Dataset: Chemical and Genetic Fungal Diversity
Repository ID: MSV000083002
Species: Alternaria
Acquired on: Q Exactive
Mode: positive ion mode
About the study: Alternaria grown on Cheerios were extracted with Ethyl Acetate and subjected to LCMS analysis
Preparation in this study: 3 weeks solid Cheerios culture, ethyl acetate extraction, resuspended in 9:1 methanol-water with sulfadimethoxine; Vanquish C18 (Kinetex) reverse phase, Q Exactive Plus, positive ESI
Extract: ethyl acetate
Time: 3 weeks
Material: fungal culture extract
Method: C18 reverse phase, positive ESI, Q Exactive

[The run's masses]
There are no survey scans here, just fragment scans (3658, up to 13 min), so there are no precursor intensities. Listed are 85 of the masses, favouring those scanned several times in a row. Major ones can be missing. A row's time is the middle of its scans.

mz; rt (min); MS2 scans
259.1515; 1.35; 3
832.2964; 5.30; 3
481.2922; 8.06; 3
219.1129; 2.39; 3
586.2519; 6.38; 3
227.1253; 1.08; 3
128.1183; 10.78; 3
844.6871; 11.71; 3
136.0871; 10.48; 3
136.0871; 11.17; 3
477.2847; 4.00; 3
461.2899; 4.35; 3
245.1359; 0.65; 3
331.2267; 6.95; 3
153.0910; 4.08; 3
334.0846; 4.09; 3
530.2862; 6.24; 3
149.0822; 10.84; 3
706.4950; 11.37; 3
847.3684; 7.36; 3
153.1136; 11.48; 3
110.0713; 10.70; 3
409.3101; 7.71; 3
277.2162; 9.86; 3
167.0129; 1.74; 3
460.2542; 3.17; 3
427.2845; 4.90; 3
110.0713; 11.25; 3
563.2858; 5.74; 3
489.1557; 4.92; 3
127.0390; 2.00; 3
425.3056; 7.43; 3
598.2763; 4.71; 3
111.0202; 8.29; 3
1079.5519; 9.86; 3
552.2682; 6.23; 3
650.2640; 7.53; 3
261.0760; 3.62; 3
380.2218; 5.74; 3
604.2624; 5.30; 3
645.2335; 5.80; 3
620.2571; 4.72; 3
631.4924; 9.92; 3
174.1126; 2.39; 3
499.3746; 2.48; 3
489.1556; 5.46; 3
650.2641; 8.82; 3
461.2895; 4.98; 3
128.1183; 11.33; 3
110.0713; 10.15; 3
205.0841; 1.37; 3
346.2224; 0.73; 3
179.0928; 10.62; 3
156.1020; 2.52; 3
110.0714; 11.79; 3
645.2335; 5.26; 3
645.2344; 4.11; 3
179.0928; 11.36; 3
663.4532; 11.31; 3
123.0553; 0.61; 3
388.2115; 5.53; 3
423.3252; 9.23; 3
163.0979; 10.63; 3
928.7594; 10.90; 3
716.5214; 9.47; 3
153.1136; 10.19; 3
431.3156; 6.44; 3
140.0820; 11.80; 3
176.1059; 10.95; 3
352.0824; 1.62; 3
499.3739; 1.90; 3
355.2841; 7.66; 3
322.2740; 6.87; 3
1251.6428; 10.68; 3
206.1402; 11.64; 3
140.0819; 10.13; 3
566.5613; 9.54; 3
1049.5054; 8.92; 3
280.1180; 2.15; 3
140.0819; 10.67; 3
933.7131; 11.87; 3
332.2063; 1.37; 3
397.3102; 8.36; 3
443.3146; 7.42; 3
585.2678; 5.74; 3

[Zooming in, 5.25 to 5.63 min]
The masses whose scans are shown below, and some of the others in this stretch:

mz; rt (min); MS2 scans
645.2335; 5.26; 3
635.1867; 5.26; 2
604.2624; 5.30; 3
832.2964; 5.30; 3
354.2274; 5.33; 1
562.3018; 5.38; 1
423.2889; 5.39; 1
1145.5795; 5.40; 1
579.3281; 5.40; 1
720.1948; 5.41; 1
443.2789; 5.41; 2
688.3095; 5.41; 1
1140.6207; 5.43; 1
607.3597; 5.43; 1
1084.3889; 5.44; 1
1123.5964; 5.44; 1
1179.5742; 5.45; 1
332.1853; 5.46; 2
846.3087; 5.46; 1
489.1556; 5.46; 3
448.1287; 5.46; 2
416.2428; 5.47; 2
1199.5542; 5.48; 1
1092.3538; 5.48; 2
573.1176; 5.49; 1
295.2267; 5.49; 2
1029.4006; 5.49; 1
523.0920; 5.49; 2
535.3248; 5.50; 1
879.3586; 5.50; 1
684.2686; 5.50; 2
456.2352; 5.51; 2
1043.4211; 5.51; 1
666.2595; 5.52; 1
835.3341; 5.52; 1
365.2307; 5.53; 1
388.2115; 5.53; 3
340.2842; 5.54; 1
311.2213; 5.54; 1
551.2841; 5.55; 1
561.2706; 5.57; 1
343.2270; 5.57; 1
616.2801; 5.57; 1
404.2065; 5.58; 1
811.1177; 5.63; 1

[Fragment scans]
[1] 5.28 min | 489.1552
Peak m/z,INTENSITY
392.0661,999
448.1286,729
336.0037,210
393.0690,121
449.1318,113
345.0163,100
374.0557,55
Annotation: Formula: undetermined. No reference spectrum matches.

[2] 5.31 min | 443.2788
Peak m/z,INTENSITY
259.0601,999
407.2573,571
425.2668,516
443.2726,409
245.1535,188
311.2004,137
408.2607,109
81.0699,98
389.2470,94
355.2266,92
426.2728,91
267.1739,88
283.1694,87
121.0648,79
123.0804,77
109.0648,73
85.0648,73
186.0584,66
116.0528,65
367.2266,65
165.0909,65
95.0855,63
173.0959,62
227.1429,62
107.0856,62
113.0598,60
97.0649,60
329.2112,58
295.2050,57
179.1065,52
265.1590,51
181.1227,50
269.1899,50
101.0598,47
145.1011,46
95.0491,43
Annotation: Composition C27H39O5+; not identified further.
Peaks:
81.0699 C6H9+
85.0648 C5H9O+
95.0491 C6H7O+
95.0855 C7H11+
97.0649 C6H9O+
101.0598 C5H9O2+
107.0856 C8H11+
109.0648 C7H9O+
113.0598 C6H9O2+
121.0648 C8H9O+
123.0804 C8H11O+
145.1011 C11H13+
165.0909 C10H13O2+
173.0959 C12H13O+
179.1065 C11H15O2+
181.1227 C11H17O2+
227.1429 C16H19O+
245.1535 C16H21O2+
259.0601 C14H11O5+
265.1590 C19H21O+
267.1739 C19H23O+
269.1899 C19H25O+
283.1694 C19H23O2+
295.2050 C21H27O+
311.2004 C21H27O2+
329.2112 C21H29O3+
355.2266 C23H31O3+ (C4H8O2 lost)
367.2266 C24H31O3+ (C3H8O2 lost)
389.2470 C27H33O2+ (3 H2O lost)
407.2573 C27H35O3+ (2 H2O lost)

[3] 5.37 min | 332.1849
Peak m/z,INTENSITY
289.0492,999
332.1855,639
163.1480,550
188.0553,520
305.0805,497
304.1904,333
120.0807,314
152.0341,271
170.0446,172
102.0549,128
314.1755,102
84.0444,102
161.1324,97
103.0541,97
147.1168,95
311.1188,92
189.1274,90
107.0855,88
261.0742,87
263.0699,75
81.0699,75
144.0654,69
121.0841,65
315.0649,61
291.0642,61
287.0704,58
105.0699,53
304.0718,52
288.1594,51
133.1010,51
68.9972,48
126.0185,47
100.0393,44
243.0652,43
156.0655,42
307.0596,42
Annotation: Composition C19H26NO4+; not identified further.

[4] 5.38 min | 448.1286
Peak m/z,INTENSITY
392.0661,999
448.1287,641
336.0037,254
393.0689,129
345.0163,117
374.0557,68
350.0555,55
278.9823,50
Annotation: Likely metal adduct ion.

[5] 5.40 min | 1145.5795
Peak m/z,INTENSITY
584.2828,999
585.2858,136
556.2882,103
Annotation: Composition C62H78N10NaO10+; not identified further. This ion alone may not settle the call. Much of the strong signal is not assigned to this ion.

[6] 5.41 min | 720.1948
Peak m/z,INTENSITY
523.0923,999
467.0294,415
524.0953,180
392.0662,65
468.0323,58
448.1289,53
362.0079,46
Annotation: Formula candidates: C22H43NO23P+, score 0.09. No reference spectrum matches.

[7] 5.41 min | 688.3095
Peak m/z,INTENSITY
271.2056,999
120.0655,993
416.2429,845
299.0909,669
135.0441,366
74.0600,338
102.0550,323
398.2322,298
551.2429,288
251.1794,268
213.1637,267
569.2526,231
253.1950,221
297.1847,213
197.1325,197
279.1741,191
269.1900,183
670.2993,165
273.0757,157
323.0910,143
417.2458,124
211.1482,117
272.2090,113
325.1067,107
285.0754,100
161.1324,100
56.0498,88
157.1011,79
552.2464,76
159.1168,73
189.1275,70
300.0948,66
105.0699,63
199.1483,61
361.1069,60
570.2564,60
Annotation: Precursor loses H2O to 670.2993. Formula candidates: C32H51NO13P+, score 0.74; C39H46NO10+, score 0.13. Under C32H51NO13P+: fragment formulas: 670.2993 C32H49NO12P+, 569.2526 C28H42O10P+, 416.2429 C24H34NO5+, 398.2322 C24H32NO4+, 361.1069 C22H17O5+, 325.1067 C19H17O5+, 323.0910 C19H15O5+, 299.0909 C17H15O5+, 297.1847 C20H25O2+, 285.0754 C16H13O5+, 279.1741 C20H23O+, 273.0757 C15H13O5+, 271.2056 C19H27O+, 269.1900 C19H25O+, 253.1950 C19H25+, 251.1794 C19H23+, 213.1637 C16H21+, 211.1482 C16H19+, 199.1483 C15H19+, 197.1325 C15H17+, 189.1275 C13H17O+, 161.1324 C12H17+, 159.1168 C12H15+, 157.1011 C12H13+, 135.0441 C8H7O2+, 120.0655 C4H10NO3+, 105.0699 C8H9+, 102.0550 C4H8NO2+, 74.0600 C3H8NO+, 56.0498 C3H6N+. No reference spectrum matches.

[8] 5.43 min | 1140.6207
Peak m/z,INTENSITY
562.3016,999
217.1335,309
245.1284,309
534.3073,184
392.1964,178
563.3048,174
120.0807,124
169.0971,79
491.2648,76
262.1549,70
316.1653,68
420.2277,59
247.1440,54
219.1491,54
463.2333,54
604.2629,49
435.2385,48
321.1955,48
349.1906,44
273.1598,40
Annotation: Composition C62H82N11O10+; not identified further. This ion alone may not settle the call. Much of the strong signal is not assigned to this ion.

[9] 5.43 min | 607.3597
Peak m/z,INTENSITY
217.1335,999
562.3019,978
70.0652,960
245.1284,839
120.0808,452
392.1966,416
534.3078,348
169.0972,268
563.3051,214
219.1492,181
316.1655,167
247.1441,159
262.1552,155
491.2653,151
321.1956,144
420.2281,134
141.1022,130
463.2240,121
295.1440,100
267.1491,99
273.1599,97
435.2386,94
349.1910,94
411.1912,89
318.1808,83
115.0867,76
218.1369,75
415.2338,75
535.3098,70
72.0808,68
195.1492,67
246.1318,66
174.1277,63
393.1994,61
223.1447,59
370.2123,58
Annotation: Precursor loses C2H7N to 562.3019. Small ions: 174.1277 C12H16N+, 169.0972 C8H13N2O2+, 141.1022 C7H13N2O+, 120.0808 C8H10N+, 115.0867 C5H11N2O+, 72.0808 C4H10N+, 70.0652 C4H8N+. Formula candidates: C33H47N6O5+, score 0.09. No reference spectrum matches.

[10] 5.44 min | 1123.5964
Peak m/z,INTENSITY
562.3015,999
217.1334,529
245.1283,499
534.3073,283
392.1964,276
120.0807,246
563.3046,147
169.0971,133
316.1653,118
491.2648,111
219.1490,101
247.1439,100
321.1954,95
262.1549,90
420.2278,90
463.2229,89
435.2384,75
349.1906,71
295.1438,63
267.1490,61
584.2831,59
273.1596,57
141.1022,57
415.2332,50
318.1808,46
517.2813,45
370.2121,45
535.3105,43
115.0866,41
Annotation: Ion C62H79N10O10+, likely [2M+H]+ of C31H39N5O5; structure open. Likely class: Carboxylic acids and derivatives. This ion alone may not settle the call.
Peaks:
115.0866 C5H11N2O+
120.0807 C8H10N+
141.1022 C7H13N2O+
169.0971 C8H13N2O2+
217.1334 C13H17N2O+
219.1490 C13H19N2O+
245.1283 C14H17N2O2+
247.1439 C14H19N2O2+
262.1549 C14H20N3O2+
267.1490 C17H19N2O+
273.1596 C16H21N2O2+
295.1438 C18H19N2O2+
316.1653 C17H22N3O3+
318.1808 C17H24N3O3+
321.1954 C21H25N2O+
370.2121 C21H28N3O3+
392.1964 C23H26N3O3+
420.2278 C25H30N3O3+

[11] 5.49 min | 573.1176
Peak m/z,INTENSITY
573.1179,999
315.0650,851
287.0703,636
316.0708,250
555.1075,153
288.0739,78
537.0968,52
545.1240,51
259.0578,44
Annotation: Tentative composition C34H21O9+. This ion alone may not settle the call.
Peaks:
287.0703 C19H11O3+
315.0650 C20H11O4+
545.1240 C33H21O8+ (CO lost)
555.1075 C34H19O8+ (H2O lost)
573.1179 C34H21O9+ precursor

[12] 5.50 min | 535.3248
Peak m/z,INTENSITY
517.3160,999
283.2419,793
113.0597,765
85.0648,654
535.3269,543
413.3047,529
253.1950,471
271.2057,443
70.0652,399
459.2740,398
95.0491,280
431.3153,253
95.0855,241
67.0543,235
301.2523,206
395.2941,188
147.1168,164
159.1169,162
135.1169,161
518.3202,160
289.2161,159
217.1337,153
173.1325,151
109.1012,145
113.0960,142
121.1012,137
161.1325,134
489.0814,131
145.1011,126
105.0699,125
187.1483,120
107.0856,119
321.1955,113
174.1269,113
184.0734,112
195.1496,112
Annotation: Small ions: 173.1325 C13H17+, 161.1325 C12H17+, 159.1169 C12H15+, 147.1168 C11H15+, 145.1011 C11H13+, 135.1169 C10H15+, 121.1012 C9H13+, 113.0960 C7H13O+, 113.0597 C6H9O2+, 109.1012 C8H13+, 107.0856 C8H11+, 105.0699 C8H9+, 95.0855 C7H11+, 95.0491 C6H7O+, 85.0648 C5H9O+, 70.0652 C4H8N+, 67.0543 C5H7+. Formula candidates: C29H44N4NaO4+, score 0.13. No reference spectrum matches.

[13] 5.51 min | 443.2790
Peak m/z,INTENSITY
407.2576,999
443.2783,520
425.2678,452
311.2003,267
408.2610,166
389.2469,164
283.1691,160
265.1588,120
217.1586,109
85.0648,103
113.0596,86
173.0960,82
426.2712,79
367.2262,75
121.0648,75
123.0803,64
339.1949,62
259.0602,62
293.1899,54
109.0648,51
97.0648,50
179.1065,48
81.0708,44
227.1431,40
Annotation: Composition C27H39O5+; not identified further.
Peaks:
81.0708 C6H9+
85.0648 C5H9O+
97.0648 C6H9O+
109.0648 C7H9O+
113.0596 C6H9O2+
121.0648 C8H9O+
123.0803 C8H11O+
173.0960 C12H13O+
179.1065 C11H15O2+
217.1586 C15H21O+
227.1431 C16H19O+
259.0602 C14H11O5+
265.1588 C19H21O+
283.1691 C19H23O2+
293.1899 C21H25O+
311.2003 C21H27O2+
339.1949 C22H27O3+
367.2262 C24H31O3+ (C3H8O2 lost)
389.2469 C27H33O2+ (3 H2O lost)
407.2576 C27H35O3+ (2 H2O lost)
425.2678 C27H37O4+ (H2O lost)
443.2783 C27H39O5+ precursor

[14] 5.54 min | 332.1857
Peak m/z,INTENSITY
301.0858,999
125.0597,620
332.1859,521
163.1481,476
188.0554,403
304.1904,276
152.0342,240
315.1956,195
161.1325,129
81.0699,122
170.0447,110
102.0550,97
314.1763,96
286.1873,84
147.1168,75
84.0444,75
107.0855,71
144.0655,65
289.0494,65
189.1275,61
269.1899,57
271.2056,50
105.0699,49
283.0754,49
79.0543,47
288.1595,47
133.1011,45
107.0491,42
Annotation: Composition C19H26NO4+; not identified further.
Peaks:
79.0543 C6H7+
81.0699 C6H9+
84.0444 C4H6NO+
102.0550 C4H8NO2+
105.0699 C8H9+
107.0491 C7H7O+
107.0855 C8H11+
125.0597 C7H9O2+
133.1011 C10H13+
144.0655 C6H10NO3+
147.1168 C11H15+
152.0342 C7H6NO3+
161.1325 C12H17+
163.1481 C12H19+
170.0447 C7H8NO4+
189.1275 C13H17O+
288.1595 C17H22NO3+ (C2H4O lost)
304.1904 C18H26NO3+ (CO lost)
332.1859 C19H26NO4+ precursor

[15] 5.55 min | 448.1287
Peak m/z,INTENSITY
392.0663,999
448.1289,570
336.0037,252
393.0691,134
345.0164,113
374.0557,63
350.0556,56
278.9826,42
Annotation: Likely metal adduct ion.

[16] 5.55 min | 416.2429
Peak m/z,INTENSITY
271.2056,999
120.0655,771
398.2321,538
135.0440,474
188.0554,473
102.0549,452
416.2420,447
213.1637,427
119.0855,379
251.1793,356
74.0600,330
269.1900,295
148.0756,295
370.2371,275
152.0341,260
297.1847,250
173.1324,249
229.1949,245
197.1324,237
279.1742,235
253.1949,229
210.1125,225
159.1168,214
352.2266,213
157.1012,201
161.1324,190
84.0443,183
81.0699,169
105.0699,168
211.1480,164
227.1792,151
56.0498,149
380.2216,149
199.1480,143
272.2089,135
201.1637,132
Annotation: Composition C24H34NO5+; not identified further.
Peaks:
56.0498 C3H6N+
74.0600 C3H8NO+
81.0699 C6H9+
84.0443 C4H6NO+
102.0549 C4H8NO2+
105.0699 C8H9+
119.0855 C9H11+
120.0655 C4H10NO3+
135.0440 C8H7O2+
148.0756 C9H10NO+
152.0341 C7H6NO3+
157.1012 C12H13+
159.1168 C12H15+
161.1324 C12H17+
173.1324 C13H17+
188.0554 C7H10NO5+
197.1324 C15H17+
199.1480 C15H19+
201.1637 C15H21+
210.1125 C11H16NO3+
211.1480 C16H19+
213.1637 C16H21+
227.1792 C17H23+
229.1949 C17H25+
251.1793 C19H23+
253.1949 C19H25+
269.1900 C19H25O+
271.2056 C19H27O+
279.1742 C20H23O+
297.1847 C20H25O2+
352.2266 C23H30NO2+ (CH2O2 + H2O lost)
370.2371 C23H32NO3+ (CH2O2 lost)
380.2216 C24H30NO3+ (2 H2O lost)
398.2321 C24H32NO4+ (H2O lost)
416.2420 C24H34NO5+ precursor

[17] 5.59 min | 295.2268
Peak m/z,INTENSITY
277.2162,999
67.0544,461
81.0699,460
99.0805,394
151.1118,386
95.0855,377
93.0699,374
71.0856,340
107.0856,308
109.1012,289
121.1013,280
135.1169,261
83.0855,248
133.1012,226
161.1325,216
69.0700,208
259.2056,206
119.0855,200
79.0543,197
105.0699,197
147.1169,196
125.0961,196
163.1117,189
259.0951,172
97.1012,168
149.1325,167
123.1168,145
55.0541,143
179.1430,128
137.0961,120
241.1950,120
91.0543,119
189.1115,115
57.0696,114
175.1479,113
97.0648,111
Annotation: Composition C18H31O3+; not identified further.
Peaks:
55.0541 C4H7+
57.0696 C4H9+
67.0544 C5H7+
69.0700 C5H9+
71.0856 C5H11+
79.0543 C6H7+
81.0699 C6H9+
83.0855 C6H11+
91.0543 C7H7+
93.0699 C7H9+
95.0855 C7H11+
97.0648 C6H9O+
97.1012 C7H13+
99.0805 C6H11O+
105.0699 C8H9+
107.0856 C8H11+
109.1012 C8H13+
119.0855 C9H11+
121.1013 C9H13+
123.1168 C9H15+
125.0961 C8H13O+
133.1012 C10H13+
135.1169 C10H15+
137.0961 C9H13O+
147.1169 C11H15+
149.1325 C11H17+
151.1118 C10H15O+
161.1325 C12H17+
163.1117 C11H15O+
175.1479 C13H19+
179.1430 C12H19O+
241.1950 C18H25+ (3 H2O lost)
259.2056 C18H27O+ (2 H2O lost)
277.2162 C18H29O2+ (H2O lost)

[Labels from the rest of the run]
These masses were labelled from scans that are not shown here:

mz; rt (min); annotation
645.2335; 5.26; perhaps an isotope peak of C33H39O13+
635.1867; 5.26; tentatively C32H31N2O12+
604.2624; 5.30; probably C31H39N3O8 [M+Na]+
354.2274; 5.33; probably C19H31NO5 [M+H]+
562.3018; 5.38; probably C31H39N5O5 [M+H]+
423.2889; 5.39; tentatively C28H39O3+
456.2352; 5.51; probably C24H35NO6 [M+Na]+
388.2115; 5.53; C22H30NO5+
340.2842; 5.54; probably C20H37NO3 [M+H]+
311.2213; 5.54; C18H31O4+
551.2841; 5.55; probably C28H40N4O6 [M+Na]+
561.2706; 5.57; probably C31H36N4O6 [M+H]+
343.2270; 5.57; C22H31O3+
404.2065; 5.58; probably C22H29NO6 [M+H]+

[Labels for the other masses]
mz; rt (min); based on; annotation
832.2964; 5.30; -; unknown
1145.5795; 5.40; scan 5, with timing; probably [2M+Na]+ of the molecule that gives 562.3018 (C31H39N5O5)
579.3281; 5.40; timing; probably [M+NH4]+ of the molecule that gives 562.3018 (C31H39N5O5)
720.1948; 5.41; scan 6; unknown
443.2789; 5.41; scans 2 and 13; C27H39O5+
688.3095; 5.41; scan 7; unknown
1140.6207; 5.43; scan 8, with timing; probably [2M+NH4]+ of the molecule that gives 562.3018 (C31H39N5O5)
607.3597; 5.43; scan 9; unknown
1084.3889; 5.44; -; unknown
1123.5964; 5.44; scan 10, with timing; probably [2M+H]+ of the molecule that gives 562.3018 (C31H39N5O5)
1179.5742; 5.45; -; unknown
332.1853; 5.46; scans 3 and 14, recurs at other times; probably C19H26NO4+ (perhaps background, or a peak's tail)
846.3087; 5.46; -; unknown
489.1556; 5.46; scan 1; unknown
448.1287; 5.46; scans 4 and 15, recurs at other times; probably a metal adduct ion (perhaps background, or a peak's tail)
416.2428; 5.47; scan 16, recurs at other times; C24H34NO5+ (perhaps background, or a peak's tail)
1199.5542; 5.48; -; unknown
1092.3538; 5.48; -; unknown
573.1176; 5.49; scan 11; tentatively C34H21O9+
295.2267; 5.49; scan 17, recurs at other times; C18H31O3+ (perhaps background, or a peak's tail)
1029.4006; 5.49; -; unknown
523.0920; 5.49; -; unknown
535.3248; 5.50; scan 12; unknown
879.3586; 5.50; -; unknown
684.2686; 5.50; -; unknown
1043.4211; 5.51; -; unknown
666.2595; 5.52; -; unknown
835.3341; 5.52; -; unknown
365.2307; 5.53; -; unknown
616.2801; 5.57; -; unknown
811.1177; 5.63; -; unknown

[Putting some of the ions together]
- At 5.38 min, 5 masses probably come from one molecule, C31H39N5O5: 562.3018 [M+H]+, 579.3281 [M+NH4]+, 1123.5964 [2M+H]+, 1145.5795 [2M+Na]+ and 1140.6207 [2M+NH4]+.